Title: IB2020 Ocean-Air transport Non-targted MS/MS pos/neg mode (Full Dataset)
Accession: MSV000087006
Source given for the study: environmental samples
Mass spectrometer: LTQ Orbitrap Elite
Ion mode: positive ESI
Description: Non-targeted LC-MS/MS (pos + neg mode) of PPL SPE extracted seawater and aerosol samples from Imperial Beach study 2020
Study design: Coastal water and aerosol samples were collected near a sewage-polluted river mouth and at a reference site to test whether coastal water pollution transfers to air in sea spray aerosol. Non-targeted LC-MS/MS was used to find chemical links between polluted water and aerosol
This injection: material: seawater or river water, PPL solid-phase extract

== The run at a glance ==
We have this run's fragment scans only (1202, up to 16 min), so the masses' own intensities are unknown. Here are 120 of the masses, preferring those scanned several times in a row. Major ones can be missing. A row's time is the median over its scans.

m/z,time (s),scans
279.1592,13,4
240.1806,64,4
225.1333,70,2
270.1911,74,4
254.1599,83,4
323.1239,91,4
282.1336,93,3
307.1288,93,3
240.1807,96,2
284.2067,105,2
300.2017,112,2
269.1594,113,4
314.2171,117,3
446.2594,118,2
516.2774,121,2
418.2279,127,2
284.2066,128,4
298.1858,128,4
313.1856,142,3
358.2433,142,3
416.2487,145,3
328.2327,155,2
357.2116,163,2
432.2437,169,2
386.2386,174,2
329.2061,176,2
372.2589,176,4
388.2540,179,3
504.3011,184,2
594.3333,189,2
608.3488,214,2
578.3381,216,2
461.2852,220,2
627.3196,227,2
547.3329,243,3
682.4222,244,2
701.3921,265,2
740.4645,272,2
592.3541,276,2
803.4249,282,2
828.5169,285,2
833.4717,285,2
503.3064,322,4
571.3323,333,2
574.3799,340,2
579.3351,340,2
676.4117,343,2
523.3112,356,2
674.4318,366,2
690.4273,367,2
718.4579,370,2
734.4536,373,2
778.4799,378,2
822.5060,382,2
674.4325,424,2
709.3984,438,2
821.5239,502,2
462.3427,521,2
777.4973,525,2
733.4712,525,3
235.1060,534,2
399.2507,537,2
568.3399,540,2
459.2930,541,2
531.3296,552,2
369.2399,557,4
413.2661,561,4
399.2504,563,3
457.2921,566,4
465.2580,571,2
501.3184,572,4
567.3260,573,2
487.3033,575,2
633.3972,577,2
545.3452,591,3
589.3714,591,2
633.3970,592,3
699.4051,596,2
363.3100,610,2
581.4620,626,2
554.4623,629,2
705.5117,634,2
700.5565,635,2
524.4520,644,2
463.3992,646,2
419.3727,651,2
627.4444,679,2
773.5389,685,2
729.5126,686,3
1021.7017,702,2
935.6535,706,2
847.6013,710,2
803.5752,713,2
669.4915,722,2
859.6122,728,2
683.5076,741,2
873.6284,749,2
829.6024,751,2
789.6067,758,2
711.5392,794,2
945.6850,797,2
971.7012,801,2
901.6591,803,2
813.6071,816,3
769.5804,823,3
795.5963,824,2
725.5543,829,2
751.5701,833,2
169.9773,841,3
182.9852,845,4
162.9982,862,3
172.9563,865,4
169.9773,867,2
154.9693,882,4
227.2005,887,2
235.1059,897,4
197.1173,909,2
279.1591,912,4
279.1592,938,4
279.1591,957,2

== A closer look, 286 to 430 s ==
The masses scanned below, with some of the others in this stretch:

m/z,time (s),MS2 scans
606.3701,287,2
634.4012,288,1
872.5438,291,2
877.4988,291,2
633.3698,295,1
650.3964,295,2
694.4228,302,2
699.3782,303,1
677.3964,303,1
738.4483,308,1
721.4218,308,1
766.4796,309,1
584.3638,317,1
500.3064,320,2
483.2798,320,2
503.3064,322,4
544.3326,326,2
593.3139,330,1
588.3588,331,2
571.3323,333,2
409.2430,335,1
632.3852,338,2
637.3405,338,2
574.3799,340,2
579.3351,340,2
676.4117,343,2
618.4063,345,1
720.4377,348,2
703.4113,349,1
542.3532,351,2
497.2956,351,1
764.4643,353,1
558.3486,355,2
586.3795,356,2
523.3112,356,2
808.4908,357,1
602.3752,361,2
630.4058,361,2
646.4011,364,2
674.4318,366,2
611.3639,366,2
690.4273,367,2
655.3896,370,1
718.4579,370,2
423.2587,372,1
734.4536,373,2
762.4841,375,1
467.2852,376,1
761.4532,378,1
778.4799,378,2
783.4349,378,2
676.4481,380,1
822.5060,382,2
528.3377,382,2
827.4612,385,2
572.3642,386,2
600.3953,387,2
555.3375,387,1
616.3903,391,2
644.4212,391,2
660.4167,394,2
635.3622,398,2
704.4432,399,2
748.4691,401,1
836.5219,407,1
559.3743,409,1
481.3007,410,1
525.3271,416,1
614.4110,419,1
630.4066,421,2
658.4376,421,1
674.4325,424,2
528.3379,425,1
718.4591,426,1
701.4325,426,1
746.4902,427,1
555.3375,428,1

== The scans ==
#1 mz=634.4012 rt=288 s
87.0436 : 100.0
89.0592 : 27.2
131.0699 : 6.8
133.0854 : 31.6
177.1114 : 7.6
Likely formula C28H56O14 ([M+NH4]+, ion C28H60NO14+). (p = 0.98). Class: Carboxylic acids and derivatives.
Peak assignments:
- m/z 87.0436 C4H7O2+
- m/z 89.0592 C4H9O2+
- m/z 131.0699 C6H11O3+
- m/z 177.1114 C8H17O4+
Candidates for C28H56O14 [M+NH4]+, with the chance of each:
- CCOCCOCCOCCOCCOCCOCCOCCOCCOCCOCCOCCOCCOC(C)=O 0.34
- CC(C)(C)OC(=O)COCCOCCOCCOCCOCCOCCOCCOCCOCCOCCOCCO 0.32
- something else 0.34

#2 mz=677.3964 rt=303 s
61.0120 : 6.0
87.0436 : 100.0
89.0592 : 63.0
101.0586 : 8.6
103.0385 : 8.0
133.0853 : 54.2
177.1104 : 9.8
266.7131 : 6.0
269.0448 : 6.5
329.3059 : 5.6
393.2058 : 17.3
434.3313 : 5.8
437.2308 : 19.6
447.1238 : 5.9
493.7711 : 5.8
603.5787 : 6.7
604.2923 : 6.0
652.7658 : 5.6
Likely formula C30H60O16 ([M+H]+, ion C30H61O16+). (p = 0.77).
Peak assignments:
- m/z 87.0436 C4H7O2+
- m/z 89.0592 C4H9O2+
- m/z 101.0586 C5H9O2+
- m/z 103.0385 C4H7O3+
- m/z 177.1104 C8H17O4+
Candidates for C30H60O16 [M+H]+, with the chance of each:
- CC(=O)OCCOCCOCCOCCOCCOCCOCCOCCOCCOCCOCCOCCOCCOCCO (in silico) 0.14
- COC(=O)CCOCCOCCOCCOCCOCCOCCOCCOCCOCCOCCOCCOCCOCCO (in silico) 0.03
- OCCOCCOCCOCCOCCOCCOC=COCCOCCOCCOCCOCCOCCOCCOCCO (in silico) 0.03
- something else 0.80

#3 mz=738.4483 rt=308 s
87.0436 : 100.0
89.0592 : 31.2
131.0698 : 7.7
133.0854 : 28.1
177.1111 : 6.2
Likely formula C32H64O17 ([M+NH4]+, ion C32H68NO17+). (p = 0.96). Class: Organooxygen compounds.
Peak assignments:
- m/z 87.0436 C4H7O2+
- m/z 89.0592 C4H9O2+
- m/z 131.0698 C6H11O3+
- m/z 177.1111 C8H17O4+
Candidates for C32H64O17 [M+NH4]+, with the chance of each:
- CC(=O)OCCOCCOCCOCCOCCOCCOCCOCCOCCOCCOCCOCCOCCOCCOCCO 0.44
- something else 0.56

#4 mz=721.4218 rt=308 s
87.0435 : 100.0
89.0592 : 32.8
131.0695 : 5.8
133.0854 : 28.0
Elutes with scan 3, and the two masses fit one molecule, C32H64O17, as [M+NH4]+ there and [M+H]+ here. That would make the ion C32H65O17+.
Peak assignments:
- m/z 87.0435 C4H7O2+
- m/z 89.0592 C4H9O2+
- m/z 131.0695 C6H11O3+

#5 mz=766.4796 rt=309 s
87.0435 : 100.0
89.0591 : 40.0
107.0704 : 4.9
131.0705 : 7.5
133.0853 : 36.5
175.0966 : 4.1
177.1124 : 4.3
Likely formula C34H68O17 ([M+NH4]+, ion C34H72NO17+). (p = 0.85).
Peak assignments:
- m/z 87.0435 C4H7O2+
- m/z 89.0591 C4H9O2+
- m/z 107.0704 C4H11O3+
- m/z 131.0705 C6H11O3+
- m/z 175.0966 C8H15O4+

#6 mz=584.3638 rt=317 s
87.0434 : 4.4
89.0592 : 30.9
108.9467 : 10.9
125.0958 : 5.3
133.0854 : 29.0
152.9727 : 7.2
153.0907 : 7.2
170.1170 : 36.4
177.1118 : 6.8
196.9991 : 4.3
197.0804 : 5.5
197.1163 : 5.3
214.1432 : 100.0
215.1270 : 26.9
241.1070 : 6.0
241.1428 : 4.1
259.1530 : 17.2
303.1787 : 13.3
Ion formula C27H54NO12+; adduct and structure open. (p = 0.97).
Peak assignments:
- m/z 87.0434 C4H7O2+
- m/z 89.0592 C4H9O2+
- m/z 125.0958 C8H13O+
- m/z 153.0907 C9H13O2+
- m/z 170.1170 C9H16NO2+
- m/z 177.1118 C8H17O4+
- m/z 197.0804 C10H13O4+
- m/z 197.1163 C11H17O3+
- m/z 214.1432 C11H20NO3+
- m/z 215.1270 C11H19O4+
- m/z 241.1070 C12H17O5+
- m/z 241.1428 C13H21O4+
- m/z 259.1530 C13H23O5+
- m/z 303.1787 C15H27O6+

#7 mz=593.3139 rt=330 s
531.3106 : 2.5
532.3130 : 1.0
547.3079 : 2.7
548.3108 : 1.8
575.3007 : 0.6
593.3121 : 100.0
Likely formula C26H50O13 ([M+Na]+, ion C26H50NaO13+). This ion alone may not settle the call. (p = 0.92).
Peak assignments:
- m/z 531.3106 C25H48NaO10+ (loss of CH2O3)
- m/z 547.3079 C25H48NaO11+ (loss of CH2O2)
- m/z 575.3007 C26H48NaO12+ (loss of H2O)
- m/z 593.3121 C26H50NaO13+ precursor

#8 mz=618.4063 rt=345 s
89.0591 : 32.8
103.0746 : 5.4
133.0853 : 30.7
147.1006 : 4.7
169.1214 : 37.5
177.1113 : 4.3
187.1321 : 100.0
Likely formula C28H56O13 ([M+NH4]+, ion C28H60NO13+). (p = 0.98).
Peak assignments:
- m/z 89.0591 C4H9O2+
- m/z 103.0746 C5H11O2+
- m/z 147.1006 C7H15O3+
- m/z 169.1214 C10H17O2+
- m/z 177.1113 C8H17O4+
- m/z 187.1321 C10H19O3+
Candidates for C28H56O13 [M+NH4]+, with the chance of each:
- O=C(CCCCCCCO)OCCOCCOCCOCCOCCOCCOCCOCCOCCOCCO (in silico) 0.16
- CCCCCC(O)CC(=O)OCCOCCOCCOCCOCCOCCOCCOCCOCCOCCO (in silico) 0.04
- something else 0.80

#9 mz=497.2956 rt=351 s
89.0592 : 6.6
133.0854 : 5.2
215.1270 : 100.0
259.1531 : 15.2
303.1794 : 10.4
Likely formula C23H44O11 ([M+H]+, ion C23H45O11+). (p = 0.86).
Peak assignments:
- m/z 89.0592 C4H9O2+
- m/z 215.1270 C11H19O4+
- m/z 259.1531 C13H23O5+
- m/z 303.1794 C15H27O6+
Candidates for C23H44O11 [M+H]+, with the chance of each:
- O=C(CCCCCCCC(=O)OCCOCCOCCOCCO)OCCOCCOCCO (in silico) 0.08
- O=C(O)CCCCCCCC(=O)OCCOCCOCCOCCOCCOCCOCCO (in silico) 0.05
- something else 0.87

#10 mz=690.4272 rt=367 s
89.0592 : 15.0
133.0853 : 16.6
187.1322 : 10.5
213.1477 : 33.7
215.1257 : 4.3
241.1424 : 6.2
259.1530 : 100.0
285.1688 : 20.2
Likely formula C31H60O15 ([M+NH4]+, ion C31H64NO15+). A better scan would help confirm this. (p = 0.84).
Peak assignments:
- m/z 89.0592 C4H9O2+
- m/z 187.1322 C10H19O3+
- m/z 213.1477 C12H21O3+
- m/z 215.1257 C11H19O4+
- m/z 241.1424 C13H21O4+
- m/z 259.1530 C13H23O5+
- m/z 285.1688 C15H25O5+
Candidates for C31H60O15 [M+NH4]+, with the chance of each:
- O=C(O)CCCCCCCC(=O)OCCOCCOCCOCCOCCOCCOCCOCCOCCOCCOCCO (in silico) 0.16
- something else 0.84

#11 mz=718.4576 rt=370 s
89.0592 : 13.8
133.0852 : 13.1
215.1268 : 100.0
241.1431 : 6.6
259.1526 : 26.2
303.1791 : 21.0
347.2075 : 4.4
Likely formula C33H64O15 ([M+NH4]+, ion C33H68NO15+). (p = 0.93).
Peak assignments:
- m/z 89.0592 C4H9O2+
- m/z 215.1268 C11H19O4+
- m/z 241.1431 C13H21O4+
- m/z 259.1526 C13H23O5+
- m/z 303.1791 C15H27O6+

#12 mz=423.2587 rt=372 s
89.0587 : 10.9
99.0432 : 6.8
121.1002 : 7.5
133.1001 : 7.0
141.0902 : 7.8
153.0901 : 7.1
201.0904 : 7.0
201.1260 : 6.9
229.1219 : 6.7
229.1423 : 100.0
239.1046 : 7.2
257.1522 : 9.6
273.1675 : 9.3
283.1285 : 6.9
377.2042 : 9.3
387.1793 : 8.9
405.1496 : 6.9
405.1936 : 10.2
Best ion formula, uncertain: C20H39O9+. (p = 0.73).
Peak assignments:
- m/z 89.0587 C4H9O2+
- m/z 99.0432 C5H7O2+
- m/z 121.1002 C9H13+
- m/z 141.0902 C8H13O2+
- m/z 153.0901 C9H13O2+
- m/z 201.0904 C13H13O2+
- m/z 201.1260 C14H17O+
- m/z 229.1219 C15H17O2+
- m/z 229.1423 C12H21O4+
- m/z 273.1675 C14H25O5+

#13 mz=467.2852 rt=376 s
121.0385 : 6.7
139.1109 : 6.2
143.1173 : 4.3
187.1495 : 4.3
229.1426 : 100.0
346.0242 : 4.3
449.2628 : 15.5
Likely formula C22H42O10 ([M+H]+, ion C22H43O10+). A better scan would help confirm this. (p = 0.86).
Peak assignments:
- m/z 139.1109 C9H15O+
- m/z 229.1426 C12H21O4+
Candidates for C22H42O10 [M+H]+, with the chance of each:
- bis[2-[2-(2-hydroxyethoxy)ethoxy]ethyl] decanedioate, O=C(CCCCCCCCC(=O)OCCOCCOCCO)OCCOCCOCCO 0.19
- O=C(O)CCCCCCCCC(=O)OCCOCCOCCOCCOCCOCCO (in silico) 0.09
- something else 0.72

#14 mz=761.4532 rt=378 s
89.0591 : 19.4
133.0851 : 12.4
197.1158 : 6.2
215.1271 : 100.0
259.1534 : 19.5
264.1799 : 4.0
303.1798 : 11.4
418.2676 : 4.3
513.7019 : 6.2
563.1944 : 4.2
Likely formula C35H68O17 ([M+H]+, ion C35H69O17+). (p = 0.91).
Peak assignments:
- m/z 89.0591 C4H9O2+
- m/z 197.1158 C11H17O3+
- m/z 215.1271 C11H19O4+
- m/z 259.1534 C13H23O5+
- m/z 303.1798 C15H27O6+
Candidates for C35H68O17 [M+H]+, with the chance of each:
- O=C(O)CCCCCCCC(=O)OCCOCCOCCOCCOCCOCCOCCOCCOCCOCCOCCOCCOCCO (in silico) 0.19
- something else 0.81

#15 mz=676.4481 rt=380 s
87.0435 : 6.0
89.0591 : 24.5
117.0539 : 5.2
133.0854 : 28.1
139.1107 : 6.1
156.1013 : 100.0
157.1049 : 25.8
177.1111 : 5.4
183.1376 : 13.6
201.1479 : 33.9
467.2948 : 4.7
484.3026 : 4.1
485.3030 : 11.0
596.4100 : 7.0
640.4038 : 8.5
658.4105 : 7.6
Low-mass fragments fit 156.1013 C8H14NO2+, 117.0539 C5H9O3+, 89.0591 C4H9O2+, 87.0435 C4H7O2+.

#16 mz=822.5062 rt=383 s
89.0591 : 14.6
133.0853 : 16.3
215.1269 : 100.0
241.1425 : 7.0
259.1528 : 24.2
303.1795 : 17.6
Likely formula C37H72O18 ([M+NH4]+, ion C37H76NO18+). (p = 0.95).
Peak assignments:
- m/z 89.0591 C4H9O2+
- m/z 215.1269 C11H19O4+
- m/z 241.1425 C13H21O4+
- m/z 259.1528 C13H23O5+
- m/z 303.1795 C15H27O6+
Candidates for C37H72O18 [M+NH4]+, with the chance of each:
- O=C(O)CCCCCCCC(=O)OCCOCCOCCOCCOCCOCCOCCOCCOCCOCCOCCOCCOCCOCCO (in silico) 0.17
- something else 0.83

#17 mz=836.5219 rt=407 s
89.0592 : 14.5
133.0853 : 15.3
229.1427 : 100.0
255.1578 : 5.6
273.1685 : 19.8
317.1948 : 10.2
Likely formula C38H74O18 ([M+NH4]+, ion C38H78NO18+). (p = 0.77).
Peak assignments:
- m/z 89.0592 C4H9O2+
- m/z 229.1427 C12H21O4+
- m/z 255.1578 C14H23O4+
- m/z 273.1685 C14H25O5+
- m/z 317.1948 C16H29O6+
Candidates for C38H74O18 [M+NH4]+, with the chance of each:
- COC(=O)CCCCCCCC(=O)OCCOCCOCCOCCOCCOCCOCCOCCOCCOCCOCCOCCOCCOCCO (in silico) 0.14
- O=C(O)CCCCCCCCC(=O)OCCOCCOCCOCCOCCOCCOCCOCCOCCOCCOCCOCCOCCOCCO (in silico) 0.04
- something else 0.82

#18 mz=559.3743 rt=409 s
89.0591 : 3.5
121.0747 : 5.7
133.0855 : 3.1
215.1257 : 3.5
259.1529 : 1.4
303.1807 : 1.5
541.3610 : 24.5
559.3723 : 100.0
Best ion formula, uncertain: C32H51N2O6+. (p = 0.54).
Peak assignments:
- m/z 121.0747 C7H9N2+
- m/z 215.1257 C11H19O4+
- m/z 259.1529 C13H23O5+
- m/z 541.3610 C32H49N2O5+ (loss of H2O)
- m/z 559.3723 C32H51N2O6+ precursor

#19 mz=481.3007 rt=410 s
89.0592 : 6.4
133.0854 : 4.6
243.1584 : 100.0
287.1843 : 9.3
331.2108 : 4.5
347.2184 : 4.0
Best ion formula, uncertain: C23H45O10+. This ion alone may not settle the call. (p = 0.69).
Peak assignments:
- m/z 89.0592 C4H9O2+
- m/z 243.1584 C13H23O4+
- m/z 287.1843 C15H27O5+
- m/z 331.2108 C17H31O6+
- m/z 347.2184 C21H31O4+

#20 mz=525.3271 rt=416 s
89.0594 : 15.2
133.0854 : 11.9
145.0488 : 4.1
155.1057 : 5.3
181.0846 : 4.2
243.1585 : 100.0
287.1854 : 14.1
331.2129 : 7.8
Best ion formula, uncertain: C25H49O11+. (p = 0.50).
Peak assignments:
- m/z 89.0594 C4H9O2+
- m/z 145.0488 C6H9O4+
- m/z 155.1057 C9H15O2+
- m/z 181.0846 C10H13O3+
- m/z 243.1585 C13H23O4+

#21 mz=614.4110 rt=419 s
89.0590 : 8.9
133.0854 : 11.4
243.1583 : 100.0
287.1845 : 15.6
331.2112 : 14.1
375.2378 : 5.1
Likely formula C29H56O12 ([M+NH4]+, ion C29H60NO12+). (p = 0.76).
Peak assignments:
- m/z 89.0590 C4H9O2+
- m/z 243.1583 C13H23O4+
- m/z 287.1845 C15H27O5+
- m/z 331.2112 C17H31O6+

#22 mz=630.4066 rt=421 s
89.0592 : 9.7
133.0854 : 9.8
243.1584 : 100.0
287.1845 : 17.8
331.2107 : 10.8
Likely formula C29H56O13 ([M+NH4]+, ion C29H60NO13+). (p = 0.88).
Peak assignments:
- m/z 89.0592 C4H9O2+
- m/z 243.1584 C13H23O4+
- m/z 287.1845 C15H27O5+
- m/z 331.2107 C17H31O6+
Candidates for C29H56O13 [M+NH4]+, with the chance of each:
- O=C(O)CCCCCCCCCC(=O)OCCOCCOCCOCCOCCOCCOCCOCCOCCO (in silico) 0.09
- O=C(CCCCCCCCCC(=O)OCCOCCOCCOCCOCCO)OCCOCCOCCOCCO (in silico) 0.03
- something else 0.88

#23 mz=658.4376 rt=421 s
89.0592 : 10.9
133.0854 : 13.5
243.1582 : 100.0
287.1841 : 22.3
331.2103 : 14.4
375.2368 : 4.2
Low-mass fragments fit 89.0592 C4H9O2+.

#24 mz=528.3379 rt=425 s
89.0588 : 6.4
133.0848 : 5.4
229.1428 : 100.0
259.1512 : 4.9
Likely formula C24H46O11 ([M+NH4]+, ion C24H50NO11+). A better scan would help confirm this. (p = 0.89).
Peak assignments:
- m/z 89.0588 C4H9O2+
- m/z 229.1428 C12H21O4+

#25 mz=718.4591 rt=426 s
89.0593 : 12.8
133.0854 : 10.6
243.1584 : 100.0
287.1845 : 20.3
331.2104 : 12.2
Likely formula C33H64O15 ([M+NH4]+, ion C33H68NO15+). (p = 0.78).
Peak assignments:
- m/z 89.0593 C4H9O2+
- m/z 243.1584 C13H23O4+
- m/z 287.1845 C15H27O5+
- m/z 331.2104 C17H31O6+

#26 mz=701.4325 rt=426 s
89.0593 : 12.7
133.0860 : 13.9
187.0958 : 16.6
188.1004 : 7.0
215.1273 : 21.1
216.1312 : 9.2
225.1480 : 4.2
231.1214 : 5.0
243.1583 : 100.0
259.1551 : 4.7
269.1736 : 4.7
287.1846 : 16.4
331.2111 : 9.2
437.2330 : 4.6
Appears at about the same time as scan 25, and together they fit one molecule, C33H64O15, as [M+NH4]+ there and [M+H]+ here. So this ion is probably C33H65O15+.
Peak assignments:
- m/z 89.0593 C4H9O2+
- m/z 187.0958 C9H15O4+
- m/z 215.1273 C11H19O4+
- m/z 225.1480 C13H21O3+
- m/z 231.1214 C11H19O5+
- m/z 243.1583 C13H23O4+
- m/z 269.1736 C15H25O4+
- m/z 287.1846 C15H27O5+
- m/z 331.2111 C17H31O6+

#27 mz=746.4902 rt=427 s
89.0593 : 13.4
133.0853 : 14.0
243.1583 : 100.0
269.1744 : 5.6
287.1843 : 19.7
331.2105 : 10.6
Tentative formulas, best first: C35H72NO15+ 0.56. If right, neutral C35H68O15, [M+NH4]+. If C35H72NO15+: assigned product ions: 331.2105 C17H31O6+, 287.1843 C15H27O5+, 269.1744 C15H25O4+, 243.1583 C13H23O4+, 89.0593 C4H9O2+.

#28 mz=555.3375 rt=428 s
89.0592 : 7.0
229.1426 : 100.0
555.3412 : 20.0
[M+H]+ of C26H50O12; a weak lead is O=C(CCCCCCCCC(=O)OCCOCCOCCOCCO)OCCOCCOCCOCCO or something close to it. A better scan would help confirm this. (p = 0.51).
Peak assignments:
- m/z 89.0592 C4H9O2+
- m/z 229.1426 C12H21O4+
- m/z 555.3412 C26H51O12+ precursor
Candidates for C26H50O12 [M+H]+, with the chance of each:
- O=C(CCCCCCCCC(=O)OCCOCCOCCOCCO)OCCOCCOCCOCCO 0.15
- O=C(O)CCCCCCCCC(=O)OCCOCCOCCOCCOCCOCCOCCOCCO (in silico) 0.12
- something else 0.73

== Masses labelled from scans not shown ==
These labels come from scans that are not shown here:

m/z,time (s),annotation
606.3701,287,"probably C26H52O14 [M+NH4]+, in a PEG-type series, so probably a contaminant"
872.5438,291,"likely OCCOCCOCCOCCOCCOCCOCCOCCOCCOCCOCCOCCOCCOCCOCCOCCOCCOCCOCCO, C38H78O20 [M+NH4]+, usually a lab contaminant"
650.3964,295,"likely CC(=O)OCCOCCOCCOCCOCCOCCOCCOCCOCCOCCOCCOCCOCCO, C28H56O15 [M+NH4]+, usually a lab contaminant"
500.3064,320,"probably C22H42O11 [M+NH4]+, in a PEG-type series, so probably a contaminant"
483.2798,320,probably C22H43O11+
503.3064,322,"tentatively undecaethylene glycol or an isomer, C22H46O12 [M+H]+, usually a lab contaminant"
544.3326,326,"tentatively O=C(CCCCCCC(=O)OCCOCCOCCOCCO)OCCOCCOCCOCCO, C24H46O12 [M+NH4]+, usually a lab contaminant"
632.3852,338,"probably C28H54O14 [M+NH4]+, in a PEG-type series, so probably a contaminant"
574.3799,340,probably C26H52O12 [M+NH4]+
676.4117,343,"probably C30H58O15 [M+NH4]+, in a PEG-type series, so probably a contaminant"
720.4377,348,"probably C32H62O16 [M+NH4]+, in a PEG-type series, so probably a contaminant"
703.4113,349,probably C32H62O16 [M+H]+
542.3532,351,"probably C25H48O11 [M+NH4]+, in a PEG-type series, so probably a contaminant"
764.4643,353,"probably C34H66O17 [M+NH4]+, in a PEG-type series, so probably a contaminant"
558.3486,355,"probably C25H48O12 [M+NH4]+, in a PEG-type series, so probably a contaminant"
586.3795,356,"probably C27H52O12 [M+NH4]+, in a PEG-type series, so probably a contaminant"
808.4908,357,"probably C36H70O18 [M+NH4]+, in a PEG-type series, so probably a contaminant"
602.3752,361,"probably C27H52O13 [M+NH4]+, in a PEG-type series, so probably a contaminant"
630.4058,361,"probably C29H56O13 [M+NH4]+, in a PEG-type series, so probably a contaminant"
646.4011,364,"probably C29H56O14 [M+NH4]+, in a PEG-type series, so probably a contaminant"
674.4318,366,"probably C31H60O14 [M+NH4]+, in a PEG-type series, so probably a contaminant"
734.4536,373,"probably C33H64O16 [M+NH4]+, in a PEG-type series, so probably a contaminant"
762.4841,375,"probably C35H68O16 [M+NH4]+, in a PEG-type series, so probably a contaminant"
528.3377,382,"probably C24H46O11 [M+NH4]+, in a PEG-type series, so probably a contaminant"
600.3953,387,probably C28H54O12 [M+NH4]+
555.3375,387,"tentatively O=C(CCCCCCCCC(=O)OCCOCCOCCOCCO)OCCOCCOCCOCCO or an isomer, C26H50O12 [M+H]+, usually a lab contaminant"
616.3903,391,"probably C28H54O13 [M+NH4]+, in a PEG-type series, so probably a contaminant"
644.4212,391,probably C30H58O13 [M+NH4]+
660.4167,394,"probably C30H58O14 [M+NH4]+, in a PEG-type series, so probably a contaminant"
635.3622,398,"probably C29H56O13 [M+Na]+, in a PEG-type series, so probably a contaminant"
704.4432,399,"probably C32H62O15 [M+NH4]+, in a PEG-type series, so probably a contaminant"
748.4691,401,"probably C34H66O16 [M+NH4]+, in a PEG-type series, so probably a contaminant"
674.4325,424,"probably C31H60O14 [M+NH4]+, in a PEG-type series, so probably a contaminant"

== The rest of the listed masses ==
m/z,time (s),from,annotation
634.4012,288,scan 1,probably C28H56O14 [M+NH4]+
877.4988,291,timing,"probably [M+Na]+ of the molecule that gives 872.5438 (C38H78O20), usually a lab contaminant"
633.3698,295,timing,"probably [M+H]+ of the molecule that gives 650.3964 (C28H56O15), usually a lab contaminant"
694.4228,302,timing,probably [M+NH4]+ of the molecule that gives 677.3964 (C30H60O16)
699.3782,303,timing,probably [M+Na]+ of the molecule that gives 677.3964 (C30H60O16)
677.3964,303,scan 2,probably C30H60O16 [M+H]+
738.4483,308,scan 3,"probably C32H64O17 [M+NH4]+, in a PEG-type series, so probably a contaminant"
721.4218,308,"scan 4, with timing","probably [M+H]+ of the molecule that gives 738.4483 (C32H64O17), in a PEG-type series, so probably a contaminant"
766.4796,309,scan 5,probably C34H68O17 [M+NH4]+
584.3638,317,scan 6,C27H54NO12+
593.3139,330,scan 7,"probably C26H50O13 [M+Na]+, in a PEG-type series, so probably a contaminant"
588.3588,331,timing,"probably [M+NH4]+ of the molecule that gives 593.3139 (C26H50O13), in a PEG-type series, so probably a contaminant"
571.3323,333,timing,"probably [M+H]+ of the molecule that gives 593.3139 (C26H50O13), in a PEG-type series, so probably a contaminant"
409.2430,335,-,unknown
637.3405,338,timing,"probably [M+Na]+ of the molecule that gives 632.3852 (C28H54O14), in a PEG-type series, so probably a contaminant"
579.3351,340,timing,probably [M+Na]+ of the molecule that gives 574.3799 (C26H52O12)
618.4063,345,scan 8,probably C28H56O13 [M+NH4]+
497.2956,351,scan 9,probably C23H44O11 [M+H]+
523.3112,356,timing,"probably [M+H-H2O]+ of the molecule that gives 558.3486 (C25H48O12), in a PEG-type series, so probably a contaminant"
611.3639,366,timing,"probably [M+H-H2O]+ of the molecule that gives 646.4011 (C29H56O14), in a PEG-type series, so probably a contaminant"
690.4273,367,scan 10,"probably C31H60O15 [M+NH4]+, in a PEG-type series, so probably a contaminant"
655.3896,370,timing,"probably [M+H-H2O]+ of the molecule that gives 690.4273 (C31H60O15), in a PEG-type series, so probably a contaminant"
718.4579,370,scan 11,"probably C33H64O15 [M+NH4]+, in a PEG-type series, so probably a contaminant"
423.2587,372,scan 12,tentatively C20H39O9+
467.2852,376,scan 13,probably C22H42O10 [M+H]+
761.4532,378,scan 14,probably C35H68O17 [M+H]+
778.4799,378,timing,probably [M+NH4]+ of the molecule that gives 761.4532 (C35H68O17)
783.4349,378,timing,probably [M+Na]+ of the molecule that gives 761.4532 (C35H68O17)
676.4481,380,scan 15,unknown
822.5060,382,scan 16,"probably C37H72O18 [M+NH4]+, in a PEG-type series, so probably a contaminant"
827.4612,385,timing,"probably [M+Na]+ of the molecule that gives 822.5060 (C37H72O18), in a PEG-type series, so probably a contaminant"
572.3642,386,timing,"probably [M+NH4]+ of the molecule that gives 555.3375 (tentatively O=C(CCCCCCCCC(=O)OCCOCCOCCOCCO)OCCOCCOCCOCCO or an isomer), usually a lab contaminant"
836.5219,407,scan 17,"probably C38H74O18 [M+NH4]+, in a PEG-type series, so probably a contaminant"
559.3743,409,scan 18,tentatively C32H51N2O6+
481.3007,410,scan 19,tentatively C23H45O10+
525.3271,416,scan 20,tentatively C25H49O11+
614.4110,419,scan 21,probably C29H56O12 [M+NH4]+
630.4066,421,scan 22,"probably C29H56O13 [M+NH4]+, in a PEG-type series, so probably a contaminant"
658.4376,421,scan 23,unknown
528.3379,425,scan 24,probably C24H46O11 [M+NH4]+
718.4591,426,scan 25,"probably C33H64O15 [M+NH4]+, in a PEG-type series, so probably a contaminant"
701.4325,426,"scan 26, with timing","probably [M+H]+ of the molecule that gives 718.4591 (C33H64O15), in a PEG-type series, so probably a contaminant"
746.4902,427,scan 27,unknown
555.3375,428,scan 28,"tentatively O=C(CCCCCCCCC(=O)OCCOCCOCCOCCO)OCCOCCOCCOCCO or an isomer, C26H50O12 [M+H]+, usually a lab contaminant"

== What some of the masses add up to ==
- At 291 s, 2 masses probably come from one molecule, likely OCCOCCOCCOCCOCCOCCOCCOCCOCCOCCOCCOCCOCCOCCOCCOCCOCCOCCOCCO (C38H78O20), usually a lab contaminant: 872.5438 [M+NH4]+ and 877.4988 [M+Na]+.
- At 295 s, 2 masses probably come from one molecule, likely CC(=O)OCCOCCOCCOCCOCCOCCOCCOCCOCCOCCOCCOCCOCCO (C28H56O15), usually a lab contaminant: 650.3964 [M+NH4]+ and 633.3698 [M+H]+.
- At 303 s, 3 masses probably come from one molecule, C30H60O16: 677.3964 [M+H]+, 699.3782 [M+Na]+ and 694.4228 [M+NH4]+.
- At 308 s, 2 masses probably come from one molecule, C32H64O17, in a PEG-type series, so probably a contaminant: 738.4483 [M+NH4]+ and 721.4218 [M+H]+.
- At 330 s, 3 masses probably come from one molecule, C26H50O13, in a PEG-type series, so probably a contaminant: 593.3139 [M+Na]+, 571.3323 [M+H]+ and 588.3588 [M+NH4]+.
- At 338 s, 2 masses probably come from one molecule, C28H54O14, in a PEG-type series, so probably a contaminant: 632.3852 [M+NH4]+ and 637.3405 [M+Na]+.
- At 340 s, 2 masses probably come from one molecule, C26H52O12: 574.3799 [M+NH4]+ and 579.3351 [M+Na]+.
- At 355 s, 2 masses probably come from one molecule, C25H48O12, in a PEG-type series, so probably a contaminant: 558.3486 [M+NH4]+ and 523.3112 [M+H-H2O]+.
- At 364 s, 2 masses probably come from one molecule, C29H56O14, in a PEG-type series, so probably a contaminant: 646.4011 [M+NH4]+ and 611.3639 [M+H-H2O]+.
- At 367 s, 2 masses probably come from one molecule, C31H60O15, in a PEG-type series, so probably a contaminant: 690.4273 [M+NH4]+ and 655.3896 [M+H-H2O]+.
- At 378 s, 3 masses probably come from one molecule, C35H68O17: 761.4532 [M+H]+, 783.4349 [M+Na]+ and 778.4799 [M+NH4]+.
- At 382 s, 2 masses probably come from one molecule, C37H72O18, in a PEG-type series, so probably a contaminant: 822.5060 [M+NH4]+ and 827.4612 [M+Na]+.
- At 387 s, 2 masses probably come from one molecule, tentatively O=C(CCCCCCCCC(=O)OCCOCCOCCOCCO)OCCOCCOCCOCCO or an isomer (C26H50O12), usually a lab contaminant: 555.3375 [M+H]+ and 572.3642 [M+NH4]+.
- At 426 s, 2 masses probably come from one molecule, C33H64O15, in a PEG-type series, so probably a contaminant: 718.4591 [M+NH4]+ and 701.4325 [M+H]+.